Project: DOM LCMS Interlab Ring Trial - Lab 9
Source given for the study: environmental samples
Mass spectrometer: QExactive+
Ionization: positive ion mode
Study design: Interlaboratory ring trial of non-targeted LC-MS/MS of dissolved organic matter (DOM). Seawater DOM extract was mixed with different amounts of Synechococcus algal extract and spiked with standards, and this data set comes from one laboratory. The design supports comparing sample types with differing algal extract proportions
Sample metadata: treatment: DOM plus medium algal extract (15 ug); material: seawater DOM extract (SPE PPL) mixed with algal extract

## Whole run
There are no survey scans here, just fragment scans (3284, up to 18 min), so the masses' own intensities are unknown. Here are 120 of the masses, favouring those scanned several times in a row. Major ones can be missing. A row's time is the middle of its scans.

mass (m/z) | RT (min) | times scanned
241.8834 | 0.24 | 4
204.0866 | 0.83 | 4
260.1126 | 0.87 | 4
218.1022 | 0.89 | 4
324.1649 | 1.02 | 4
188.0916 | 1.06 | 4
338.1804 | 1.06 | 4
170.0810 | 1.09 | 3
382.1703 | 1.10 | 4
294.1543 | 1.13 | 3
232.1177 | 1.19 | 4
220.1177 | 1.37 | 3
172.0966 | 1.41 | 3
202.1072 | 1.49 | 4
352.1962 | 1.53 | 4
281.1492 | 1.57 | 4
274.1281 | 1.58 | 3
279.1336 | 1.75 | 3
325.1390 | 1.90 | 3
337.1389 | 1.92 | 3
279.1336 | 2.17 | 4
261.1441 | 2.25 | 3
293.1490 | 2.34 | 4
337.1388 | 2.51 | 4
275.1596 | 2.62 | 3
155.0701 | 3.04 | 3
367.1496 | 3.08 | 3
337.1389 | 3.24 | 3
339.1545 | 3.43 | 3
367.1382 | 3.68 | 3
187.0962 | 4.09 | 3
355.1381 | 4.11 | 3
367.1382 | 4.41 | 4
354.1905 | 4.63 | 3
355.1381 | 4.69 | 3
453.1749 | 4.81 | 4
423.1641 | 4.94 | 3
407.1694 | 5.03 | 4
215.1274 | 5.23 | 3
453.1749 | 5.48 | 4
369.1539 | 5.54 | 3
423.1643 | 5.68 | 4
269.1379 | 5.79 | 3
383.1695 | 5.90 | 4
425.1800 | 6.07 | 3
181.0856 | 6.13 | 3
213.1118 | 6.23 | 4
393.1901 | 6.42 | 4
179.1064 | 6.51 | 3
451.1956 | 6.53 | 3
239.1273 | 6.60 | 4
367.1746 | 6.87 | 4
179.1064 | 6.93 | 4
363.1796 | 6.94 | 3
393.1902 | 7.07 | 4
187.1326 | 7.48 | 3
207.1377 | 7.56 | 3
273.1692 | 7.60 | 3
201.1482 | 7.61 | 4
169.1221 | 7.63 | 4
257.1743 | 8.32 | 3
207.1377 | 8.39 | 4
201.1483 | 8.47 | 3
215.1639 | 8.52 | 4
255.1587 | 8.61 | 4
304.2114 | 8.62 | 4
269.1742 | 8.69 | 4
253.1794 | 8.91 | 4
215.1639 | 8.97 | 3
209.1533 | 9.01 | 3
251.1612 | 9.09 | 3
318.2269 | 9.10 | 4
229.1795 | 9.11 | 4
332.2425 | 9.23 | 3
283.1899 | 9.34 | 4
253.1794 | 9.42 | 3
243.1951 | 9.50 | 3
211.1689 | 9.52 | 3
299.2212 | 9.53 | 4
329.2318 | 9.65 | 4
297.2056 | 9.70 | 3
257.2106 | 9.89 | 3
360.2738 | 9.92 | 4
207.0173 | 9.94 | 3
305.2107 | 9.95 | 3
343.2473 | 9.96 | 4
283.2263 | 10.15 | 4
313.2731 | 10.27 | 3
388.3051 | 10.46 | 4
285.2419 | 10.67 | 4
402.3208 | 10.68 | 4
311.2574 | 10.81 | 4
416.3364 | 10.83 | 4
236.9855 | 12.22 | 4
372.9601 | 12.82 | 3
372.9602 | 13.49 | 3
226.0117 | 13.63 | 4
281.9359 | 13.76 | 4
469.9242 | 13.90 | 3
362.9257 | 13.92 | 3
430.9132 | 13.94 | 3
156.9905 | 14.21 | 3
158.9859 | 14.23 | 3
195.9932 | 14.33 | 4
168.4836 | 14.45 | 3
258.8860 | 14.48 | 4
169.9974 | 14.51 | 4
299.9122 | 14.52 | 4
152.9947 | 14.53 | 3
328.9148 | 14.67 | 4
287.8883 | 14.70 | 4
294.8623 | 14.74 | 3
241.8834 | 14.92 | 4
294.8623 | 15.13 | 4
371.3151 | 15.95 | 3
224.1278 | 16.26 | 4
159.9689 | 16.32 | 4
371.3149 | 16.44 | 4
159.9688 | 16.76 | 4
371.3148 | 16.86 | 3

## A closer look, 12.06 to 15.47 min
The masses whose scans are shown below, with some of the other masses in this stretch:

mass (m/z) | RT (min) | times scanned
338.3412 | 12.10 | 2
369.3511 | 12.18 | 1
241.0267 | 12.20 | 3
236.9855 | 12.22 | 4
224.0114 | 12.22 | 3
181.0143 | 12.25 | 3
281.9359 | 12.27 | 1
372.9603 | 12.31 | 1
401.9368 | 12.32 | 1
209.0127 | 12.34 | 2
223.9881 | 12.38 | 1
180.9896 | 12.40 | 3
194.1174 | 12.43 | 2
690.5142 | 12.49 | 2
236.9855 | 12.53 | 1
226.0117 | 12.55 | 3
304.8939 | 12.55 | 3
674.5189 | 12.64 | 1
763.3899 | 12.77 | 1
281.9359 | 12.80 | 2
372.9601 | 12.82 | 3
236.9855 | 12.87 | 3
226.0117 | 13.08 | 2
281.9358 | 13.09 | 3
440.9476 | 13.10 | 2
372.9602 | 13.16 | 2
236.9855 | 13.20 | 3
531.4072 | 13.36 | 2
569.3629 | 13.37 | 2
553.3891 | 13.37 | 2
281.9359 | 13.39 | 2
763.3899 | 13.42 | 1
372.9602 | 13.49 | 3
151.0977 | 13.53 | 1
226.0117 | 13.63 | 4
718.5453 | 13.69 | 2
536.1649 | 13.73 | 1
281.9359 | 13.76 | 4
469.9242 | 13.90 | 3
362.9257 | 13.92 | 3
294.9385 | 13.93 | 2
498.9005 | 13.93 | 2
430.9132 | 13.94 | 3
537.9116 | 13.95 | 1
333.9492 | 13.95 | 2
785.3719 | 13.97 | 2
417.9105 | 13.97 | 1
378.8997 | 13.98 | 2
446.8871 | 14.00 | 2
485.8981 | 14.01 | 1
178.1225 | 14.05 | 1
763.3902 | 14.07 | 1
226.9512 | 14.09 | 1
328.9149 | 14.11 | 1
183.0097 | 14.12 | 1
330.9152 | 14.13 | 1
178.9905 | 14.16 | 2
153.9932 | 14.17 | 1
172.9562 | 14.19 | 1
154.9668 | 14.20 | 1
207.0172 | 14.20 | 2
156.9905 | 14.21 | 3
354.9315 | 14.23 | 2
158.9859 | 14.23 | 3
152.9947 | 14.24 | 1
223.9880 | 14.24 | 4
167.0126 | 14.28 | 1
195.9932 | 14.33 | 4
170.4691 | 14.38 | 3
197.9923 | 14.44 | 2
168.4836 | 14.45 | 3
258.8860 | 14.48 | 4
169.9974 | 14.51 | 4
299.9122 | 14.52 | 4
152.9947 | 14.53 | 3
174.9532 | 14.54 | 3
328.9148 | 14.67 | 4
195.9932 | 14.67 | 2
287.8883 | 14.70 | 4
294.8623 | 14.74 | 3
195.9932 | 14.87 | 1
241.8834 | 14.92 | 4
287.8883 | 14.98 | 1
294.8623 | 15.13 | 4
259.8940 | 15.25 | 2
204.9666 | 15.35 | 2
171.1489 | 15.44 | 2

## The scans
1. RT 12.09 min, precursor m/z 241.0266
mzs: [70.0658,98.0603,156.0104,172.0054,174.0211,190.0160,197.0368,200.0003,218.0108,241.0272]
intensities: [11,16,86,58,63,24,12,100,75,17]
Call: Likely iron adduct ion: FeC8H13N2O3+. (p = 0.56)

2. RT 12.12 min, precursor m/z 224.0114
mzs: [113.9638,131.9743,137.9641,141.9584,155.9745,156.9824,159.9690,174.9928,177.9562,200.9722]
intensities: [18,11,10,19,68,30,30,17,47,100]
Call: Reads as inorganic or metal-containing ion. (p = 0.80)

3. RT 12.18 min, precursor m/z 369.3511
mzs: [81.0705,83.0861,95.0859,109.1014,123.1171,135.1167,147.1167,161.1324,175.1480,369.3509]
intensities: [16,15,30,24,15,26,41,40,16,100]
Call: Composition C27H45+; not identified further. (p = 1.00). Likely class: Steroids and steroid derivatives.
Peak formulas, by exact mass: 369.3509 C27H45+ precursor; 175.1480 C13H19+; 161.1324 C12H17+; 147.1167 C11H15+; 135.1167 C10H15+; 123.1171 C9H15+; 109.1014 C8H13+; 95.0859 C7H11+; 83.0861 C6H11+; 81.0705 C6H9+

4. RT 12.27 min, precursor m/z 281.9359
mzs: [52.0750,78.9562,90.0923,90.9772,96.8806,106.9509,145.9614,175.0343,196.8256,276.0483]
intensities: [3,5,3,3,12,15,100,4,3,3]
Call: Reads as inorganic or metal-containing ion. (p = 0.80)

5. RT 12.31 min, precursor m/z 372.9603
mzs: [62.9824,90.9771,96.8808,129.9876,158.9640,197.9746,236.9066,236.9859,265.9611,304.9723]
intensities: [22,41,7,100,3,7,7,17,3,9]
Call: Reads as inorganic or metal-containing ion. (p = 0.80)

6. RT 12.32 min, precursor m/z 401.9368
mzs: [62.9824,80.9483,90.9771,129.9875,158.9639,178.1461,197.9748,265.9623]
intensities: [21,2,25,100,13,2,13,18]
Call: Reads as inorganic or metal-containing ion. (p = 0.80)

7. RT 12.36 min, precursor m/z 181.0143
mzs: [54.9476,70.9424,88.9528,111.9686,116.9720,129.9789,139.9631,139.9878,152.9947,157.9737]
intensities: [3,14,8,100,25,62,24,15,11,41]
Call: Reads as inorganic or metal-containing ion. (p = 0.80)

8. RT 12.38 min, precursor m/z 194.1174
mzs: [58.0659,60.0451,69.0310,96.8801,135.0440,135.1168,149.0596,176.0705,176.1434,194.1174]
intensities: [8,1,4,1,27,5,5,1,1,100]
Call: [M]+ of C11H16NO2; a weak lead is (4-carboxyphenyl)methyl-trimethylazanium, C[N+](C)(C)Cc1ccc(C(=O)O)cc1 or something close to it. (p = 0.51).
Peak formulas, by exact mass: 194.1174 C11H16NO2+ precursor; 149.0596 C9H9O2+ (C2H7N lost); 135.1168 C10H15+ (CHNO2 lost); 135.0440 C8H7O2+ (C3H9N lost); 58.0659 C3H8N+
Candidates for C11H16NO2 [M]+, with the chance of each: 0.33 (4-carboxyphenyl)methyl-trimethylazanium, C[N+](C)(C)Cc1ccc(C(=O)O)cc1; 0.06 (3-carboxyphenyl)methyl-trimethylazanium, C[N+](C)(C)Cc1cccc(C(=O)O)c1; 0.61 not listed

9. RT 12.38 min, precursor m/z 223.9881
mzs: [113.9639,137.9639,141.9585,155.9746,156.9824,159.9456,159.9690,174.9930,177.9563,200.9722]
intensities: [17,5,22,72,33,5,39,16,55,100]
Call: Reads as inorganic or metal-containing ion. (p = 0.80)

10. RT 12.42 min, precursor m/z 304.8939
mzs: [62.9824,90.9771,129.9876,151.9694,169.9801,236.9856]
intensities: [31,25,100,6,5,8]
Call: Reads as inorganic or metal-containing ion. (p = 0.80)

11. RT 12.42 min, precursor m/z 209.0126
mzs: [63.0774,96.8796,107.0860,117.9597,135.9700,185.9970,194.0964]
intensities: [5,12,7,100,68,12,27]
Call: Reads as inorganic or metal-containing ion. (p = 0.80)

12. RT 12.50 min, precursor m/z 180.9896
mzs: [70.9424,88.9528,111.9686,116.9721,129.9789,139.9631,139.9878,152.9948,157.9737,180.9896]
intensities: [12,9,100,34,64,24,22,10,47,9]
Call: Reads as inorganic or metal-containing ion. (p = 0.80)

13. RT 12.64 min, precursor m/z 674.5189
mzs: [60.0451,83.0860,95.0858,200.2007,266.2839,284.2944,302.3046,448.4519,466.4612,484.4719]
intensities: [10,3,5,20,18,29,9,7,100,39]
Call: Likely formula C37H71NO9 ([M+H]+, ion C37H72NO9+).

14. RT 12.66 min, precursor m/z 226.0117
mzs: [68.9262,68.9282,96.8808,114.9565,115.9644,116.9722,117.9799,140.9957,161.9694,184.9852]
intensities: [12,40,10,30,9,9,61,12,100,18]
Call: Reads as inorganic or metal-containing ion. (p = 0.80)

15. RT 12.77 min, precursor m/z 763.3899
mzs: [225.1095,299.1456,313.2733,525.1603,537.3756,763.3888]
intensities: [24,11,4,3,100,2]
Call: A weak lead: SQDG 26:1;O2, C35H64O14S, [M+Na]+. (p = 0.51).
Peak formulas, by exact mass: 763.3888 C35H64NaO14S+ precursor; 225.1095 C10H18NaO4+

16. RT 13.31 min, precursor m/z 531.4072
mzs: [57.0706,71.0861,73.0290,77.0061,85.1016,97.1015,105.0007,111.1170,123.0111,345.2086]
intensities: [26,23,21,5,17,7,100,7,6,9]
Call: [M+H]+ of C30H58O5S; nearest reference CCCCCCCCCCCCOC(=O)CCSCCC(=O)OCCCCCCC(O)CCCCC, or a close isomer. Branching and double-bond position are not determined by this spectrum. Compound class: Carboxylic acids and derivatives.
Peak formulas, by exact mass: 123.0111 C3H7O3S+; 111.1170 C8H15+; 105.0007 C3H5O2S+; 97.1015 C7H13+; 85.1016 C6H13+; 77.0061 C2H5OS+; 73.0290 C3H5O2+; 71.0861 C5H11+

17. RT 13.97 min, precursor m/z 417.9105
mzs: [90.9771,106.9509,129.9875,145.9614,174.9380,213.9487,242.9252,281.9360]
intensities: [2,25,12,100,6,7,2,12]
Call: Reads as inorganic or metal-containing ion. (p = 0.80)

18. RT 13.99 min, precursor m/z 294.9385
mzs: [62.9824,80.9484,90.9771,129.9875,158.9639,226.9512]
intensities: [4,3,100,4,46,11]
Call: Reads as salt cluster ion. (p = 0.80)

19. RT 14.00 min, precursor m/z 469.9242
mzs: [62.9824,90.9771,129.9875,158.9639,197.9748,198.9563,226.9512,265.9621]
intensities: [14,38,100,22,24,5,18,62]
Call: Reads as inorganic or metal-containing ion. (p = 0.80)

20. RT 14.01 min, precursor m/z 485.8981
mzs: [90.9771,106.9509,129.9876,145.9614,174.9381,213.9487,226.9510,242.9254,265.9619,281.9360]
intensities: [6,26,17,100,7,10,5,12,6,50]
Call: Reads as inorganic or metal-containing ion. (p = 0.80)

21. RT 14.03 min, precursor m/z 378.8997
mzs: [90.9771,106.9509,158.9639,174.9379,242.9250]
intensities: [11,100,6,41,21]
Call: Reads as inorganic or metal-containing ion. (p = 0.80)

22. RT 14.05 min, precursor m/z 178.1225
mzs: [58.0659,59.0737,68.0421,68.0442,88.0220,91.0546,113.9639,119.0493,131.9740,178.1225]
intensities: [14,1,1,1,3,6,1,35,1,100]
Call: Composition C11H16NO+; not identified further. (p = 1.00). Likely class: Benzene and substituted derivatives.
Peak formulas, by exact mass: 178.1225 C11H16NO+ precursor; 119.0493 C8H7O+ (C3H9N lost); 91.0546 C7H7+ (C4H9NO lost); 58.0659 C3H8N+
Candidates for C11H16NO [M]+, with the chance of each: 0.34 (3-formylphenyl)methyl-trimethylazanium, C[N+](C)(C)Cc1cccc(C=O)c1; 0.27 (2-formylphenyl)methyl-trimethylazanium, C[N+](C)(C)Cc1ccccc1C=O; 0.16 trimethyl(phenacyl)azanium, C[N+](C)(C)CC(=O)c1ccccc1; 0.04 (4-formylphenyl)methyl-trimethylazanium, C[N+](C)(C)Cc1ccc(C=O)cc1; 0.19 not listed

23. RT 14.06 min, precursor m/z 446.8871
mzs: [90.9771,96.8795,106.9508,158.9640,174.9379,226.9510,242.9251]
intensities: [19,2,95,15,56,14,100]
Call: Reads as inorganic or metal-containing ion. (p = 0.80)

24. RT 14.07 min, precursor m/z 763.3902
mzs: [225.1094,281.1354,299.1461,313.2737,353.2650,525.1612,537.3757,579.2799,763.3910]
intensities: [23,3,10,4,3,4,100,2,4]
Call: A weak lead: SQDG 26:1;O2, C35H64O14S, [M+Na]+. (p = 0.51).
Peak formulas, by exact mass: 763.3910 C35H64NaO14S+ precursor; 525.1612 C19H34NaO13S+; 313.2737 C19H37O3+; 299.1461 C19H23OS+; 225.1094 C10H18NaO4+

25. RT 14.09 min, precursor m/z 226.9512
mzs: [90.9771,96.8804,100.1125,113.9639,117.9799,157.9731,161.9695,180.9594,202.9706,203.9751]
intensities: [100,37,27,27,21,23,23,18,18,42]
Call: Reads as salt cluster ion. (p = 0.65)

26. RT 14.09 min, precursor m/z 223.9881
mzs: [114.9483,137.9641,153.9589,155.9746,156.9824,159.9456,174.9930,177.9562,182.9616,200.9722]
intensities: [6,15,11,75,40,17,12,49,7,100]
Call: Reads as inorganic or metal-containing ion. (p = 0.80)

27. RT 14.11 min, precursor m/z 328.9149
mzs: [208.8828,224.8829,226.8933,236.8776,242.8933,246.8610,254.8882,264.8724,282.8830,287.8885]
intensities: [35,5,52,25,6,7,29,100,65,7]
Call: Reads as inorganic or metal-containing ion. (p = 0.80)

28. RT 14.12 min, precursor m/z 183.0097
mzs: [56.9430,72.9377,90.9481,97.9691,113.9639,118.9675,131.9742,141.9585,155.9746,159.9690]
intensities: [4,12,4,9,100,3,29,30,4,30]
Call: Reads as inorganic or metal-containing ion. (p = 0.80)

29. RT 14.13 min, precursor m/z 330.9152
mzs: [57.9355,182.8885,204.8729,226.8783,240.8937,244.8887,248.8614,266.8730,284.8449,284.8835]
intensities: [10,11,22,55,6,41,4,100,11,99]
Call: Reads as inorganic or metal-containing ion. (p = 0.80)

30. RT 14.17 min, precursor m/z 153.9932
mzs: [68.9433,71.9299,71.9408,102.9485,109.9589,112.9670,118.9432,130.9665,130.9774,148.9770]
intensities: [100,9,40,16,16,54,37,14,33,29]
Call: Reads as inorganic or metal-containing ion. (p = 0.80)

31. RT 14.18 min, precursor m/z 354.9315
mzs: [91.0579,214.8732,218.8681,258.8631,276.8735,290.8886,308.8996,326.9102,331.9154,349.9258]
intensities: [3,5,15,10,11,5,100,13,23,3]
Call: Reads as inorganic or metal-containing ion. (p = 0.80)

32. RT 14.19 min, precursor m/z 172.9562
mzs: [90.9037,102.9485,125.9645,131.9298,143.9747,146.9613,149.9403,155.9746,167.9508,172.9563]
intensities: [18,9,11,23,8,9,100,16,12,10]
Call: Reads as inorganic or metal-containing ion. (p = 0.80)

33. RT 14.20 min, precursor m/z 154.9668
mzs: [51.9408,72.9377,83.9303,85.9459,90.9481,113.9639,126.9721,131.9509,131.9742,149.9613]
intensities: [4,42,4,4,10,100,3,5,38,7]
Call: Reads as inorganic or metal-containing ion. (p = 0.80)

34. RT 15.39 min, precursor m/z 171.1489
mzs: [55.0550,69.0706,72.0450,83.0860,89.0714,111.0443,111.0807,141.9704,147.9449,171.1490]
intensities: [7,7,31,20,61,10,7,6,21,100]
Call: Likely formula C9H18N2O ([M+H]+, ion C9H19N2O+). (p = 0.97).
Peak formulas, by exact mass: 171.1490 C9H19N2O+ precursor; 111.0807 C7H11O+ (C2H8N2 lost); 89.0714 C3H9N2O+ (C6H10 lost); 83.0860 C6H11+ (C3H8N2O lost); 72.0450 C3H6NO+ (C6H13N lost); 69.0706 C5H9+; 55.0550 C4H7+

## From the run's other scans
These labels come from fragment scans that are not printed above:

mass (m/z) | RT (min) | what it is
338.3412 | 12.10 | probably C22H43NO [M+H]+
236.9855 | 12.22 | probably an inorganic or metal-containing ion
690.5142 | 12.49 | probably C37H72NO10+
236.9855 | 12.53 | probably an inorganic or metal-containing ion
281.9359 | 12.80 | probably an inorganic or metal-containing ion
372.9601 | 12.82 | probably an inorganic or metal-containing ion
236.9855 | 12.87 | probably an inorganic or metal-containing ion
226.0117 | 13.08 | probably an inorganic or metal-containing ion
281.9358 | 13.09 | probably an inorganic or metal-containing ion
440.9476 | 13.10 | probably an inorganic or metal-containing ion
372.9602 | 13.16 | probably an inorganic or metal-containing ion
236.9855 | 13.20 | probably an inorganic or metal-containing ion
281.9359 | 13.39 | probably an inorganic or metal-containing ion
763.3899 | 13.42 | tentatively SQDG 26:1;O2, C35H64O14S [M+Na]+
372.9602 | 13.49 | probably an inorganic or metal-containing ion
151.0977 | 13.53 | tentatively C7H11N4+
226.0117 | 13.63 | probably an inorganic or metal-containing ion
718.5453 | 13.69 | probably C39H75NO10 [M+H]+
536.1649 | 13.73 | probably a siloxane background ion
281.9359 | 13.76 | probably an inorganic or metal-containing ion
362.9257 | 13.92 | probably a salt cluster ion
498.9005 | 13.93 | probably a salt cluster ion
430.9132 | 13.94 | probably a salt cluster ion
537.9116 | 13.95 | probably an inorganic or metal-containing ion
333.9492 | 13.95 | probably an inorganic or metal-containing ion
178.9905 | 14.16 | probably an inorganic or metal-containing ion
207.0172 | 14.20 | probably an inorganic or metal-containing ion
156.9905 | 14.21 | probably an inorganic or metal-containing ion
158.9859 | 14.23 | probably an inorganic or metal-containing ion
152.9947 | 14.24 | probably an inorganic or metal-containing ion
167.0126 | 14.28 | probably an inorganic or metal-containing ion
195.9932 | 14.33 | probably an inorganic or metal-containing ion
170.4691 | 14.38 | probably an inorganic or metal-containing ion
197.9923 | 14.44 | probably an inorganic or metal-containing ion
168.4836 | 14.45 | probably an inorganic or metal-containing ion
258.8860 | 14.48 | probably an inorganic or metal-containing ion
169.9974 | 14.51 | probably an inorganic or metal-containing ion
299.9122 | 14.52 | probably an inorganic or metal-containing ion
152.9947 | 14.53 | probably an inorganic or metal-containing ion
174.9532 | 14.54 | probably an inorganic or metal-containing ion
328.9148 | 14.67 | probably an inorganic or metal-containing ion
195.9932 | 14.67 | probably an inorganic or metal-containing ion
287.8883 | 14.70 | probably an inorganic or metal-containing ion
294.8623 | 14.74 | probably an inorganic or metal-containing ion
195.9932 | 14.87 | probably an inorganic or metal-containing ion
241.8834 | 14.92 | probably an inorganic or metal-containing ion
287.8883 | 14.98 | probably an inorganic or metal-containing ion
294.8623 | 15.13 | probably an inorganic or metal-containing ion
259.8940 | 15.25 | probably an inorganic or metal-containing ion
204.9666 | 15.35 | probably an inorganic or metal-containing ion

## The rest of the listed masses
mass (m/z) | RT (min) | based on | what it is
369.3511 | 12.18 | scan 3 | C27H45+
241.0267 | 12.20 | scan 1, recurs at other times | probably an iron adduct ion (perhaps background, or a peak's tail)
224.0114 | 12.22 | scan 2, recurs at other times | probably an inorganic or metal-containing ion (perhaps background, or a peak's tail)
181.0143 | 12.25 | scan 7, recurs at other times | probably an inorganic or metal-containing ion (perhaps background, or a peak's tail)
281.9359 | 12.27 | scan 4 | probably an inorganic or metal-containing ion
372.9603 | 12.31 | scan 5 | probably an inorganic or metal-containing ion
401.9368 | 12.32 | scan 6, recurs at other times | probably an inorganic or metal-containing ion (perhaps background, or a peak's tail)
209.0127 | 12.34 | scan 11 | probably an inorganic or metal-containing ion
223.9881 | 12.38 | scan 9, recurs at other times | probably an inorganic or metal-containing ion (perhaps background, or a peak's tail)
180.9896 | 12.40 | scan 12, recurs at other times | probably an inorganic or metal-containing ion (perhaps background, or a peak's tail)
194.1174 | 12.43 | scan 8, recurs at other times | tentatively (4-carboxyphenyl)methyl-trimethylazanium or an isomer, C11H16NO2 [M]+, usually a lab contaminant (perhaps background, or a peak's tail)
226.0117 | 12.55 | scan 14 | probably an inorganic or metal-containing ion
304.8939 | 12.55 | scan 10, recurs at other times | probably an inorganic or metal-containing ion (perhaps background, or a peak's tail)
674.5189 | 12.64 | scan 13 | probably C37H71NO9 [M+H]+
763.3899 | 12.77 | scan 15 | tentatively SQDG 26:1;O2, C35H64O14S [M+Na]+
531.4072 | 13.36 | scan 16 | tentatively CCCCCCCCCCCCOC(=O)CCSCCC(=O)OCCCCCCC(O)CCCCC or an isomer, C30H58O5S [M+H]+, usually a lab contaminant
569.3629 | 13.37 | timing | probably [M+K]+ of the molecule that gives 531.4072 (tentatively CCCCCCCCCCCCOC(=O)CCSCCC(=O)OCCCCCCC(O)CCCCC or an isomer), usually a lab contaminant
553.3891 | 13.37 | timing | probably [M+Na]+ of the molecule that gives 531.4072 (tentatively CCCCCCCCCCCCOC(=O)CCSCCC(=O)OCCCCCCC(O)CCCCC or an isomer), usually a lab contaminant
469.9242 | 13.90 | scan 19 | probably an inorganic or metal-containing ion
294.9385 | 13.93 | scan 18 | probably a salt cluster ion
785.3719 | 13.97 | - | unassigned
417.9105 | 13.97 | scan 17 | probably an inorganic or metal-containing ion
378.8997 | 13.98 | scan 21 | probably an inorganic or metal-containing ion
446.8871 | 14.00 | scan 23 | probably an inorganic or metal-containing ion
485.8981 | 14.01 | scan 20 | probably an inorganic or metal-containing ion
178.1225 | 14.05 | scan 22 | C11H16NO+
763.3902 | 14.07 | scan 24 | tentatively SQDG 26:1;O2, C35H64O14S [M+Na]+
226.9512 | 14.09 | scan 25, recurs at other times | probably a salt cluster ion (perhaps background, or a peak's tail)
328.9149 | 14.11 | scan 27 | probably an inorganic or metal-containing ion
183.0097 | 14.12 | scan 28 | probably an inorganic or metal-containing ion
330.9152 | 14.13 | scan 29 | probably an inorganic or metal-containing ion
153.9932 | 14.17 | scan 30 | probably an inorganic or metal-containing ion
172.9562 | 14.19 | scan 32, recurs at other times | probably an inorganic or metal-containing ion (perhaps background, or a peak's tail)
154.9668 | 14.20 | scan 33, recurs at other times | probably an inorganic or metal-containing ion (perhaps background, or a peak's tail)
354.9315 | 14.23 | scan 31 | probably an inorganic or metal-containing ion
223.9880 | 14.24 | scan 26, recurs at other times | probably an inorganic or metal-containing ion (perhaps background, or a peak's tail)
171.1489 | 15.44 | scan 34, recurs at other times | probably C9H18N2O [M+H]+ (perhaps background, or a peak's tail)

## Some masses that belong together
- At 13.36 min, 3 masses probably come from one molecule, tentatively CCCCCCCCCCCCOC(=O)CCSCCC(=O)OCCCCCCC(O)CCCCC or an isomer (C30H58O5S), usually a lab contaminant: 531.4072 [M+H]+, 553.3891 [M+Na]+ and 569.3629 [M+K]+.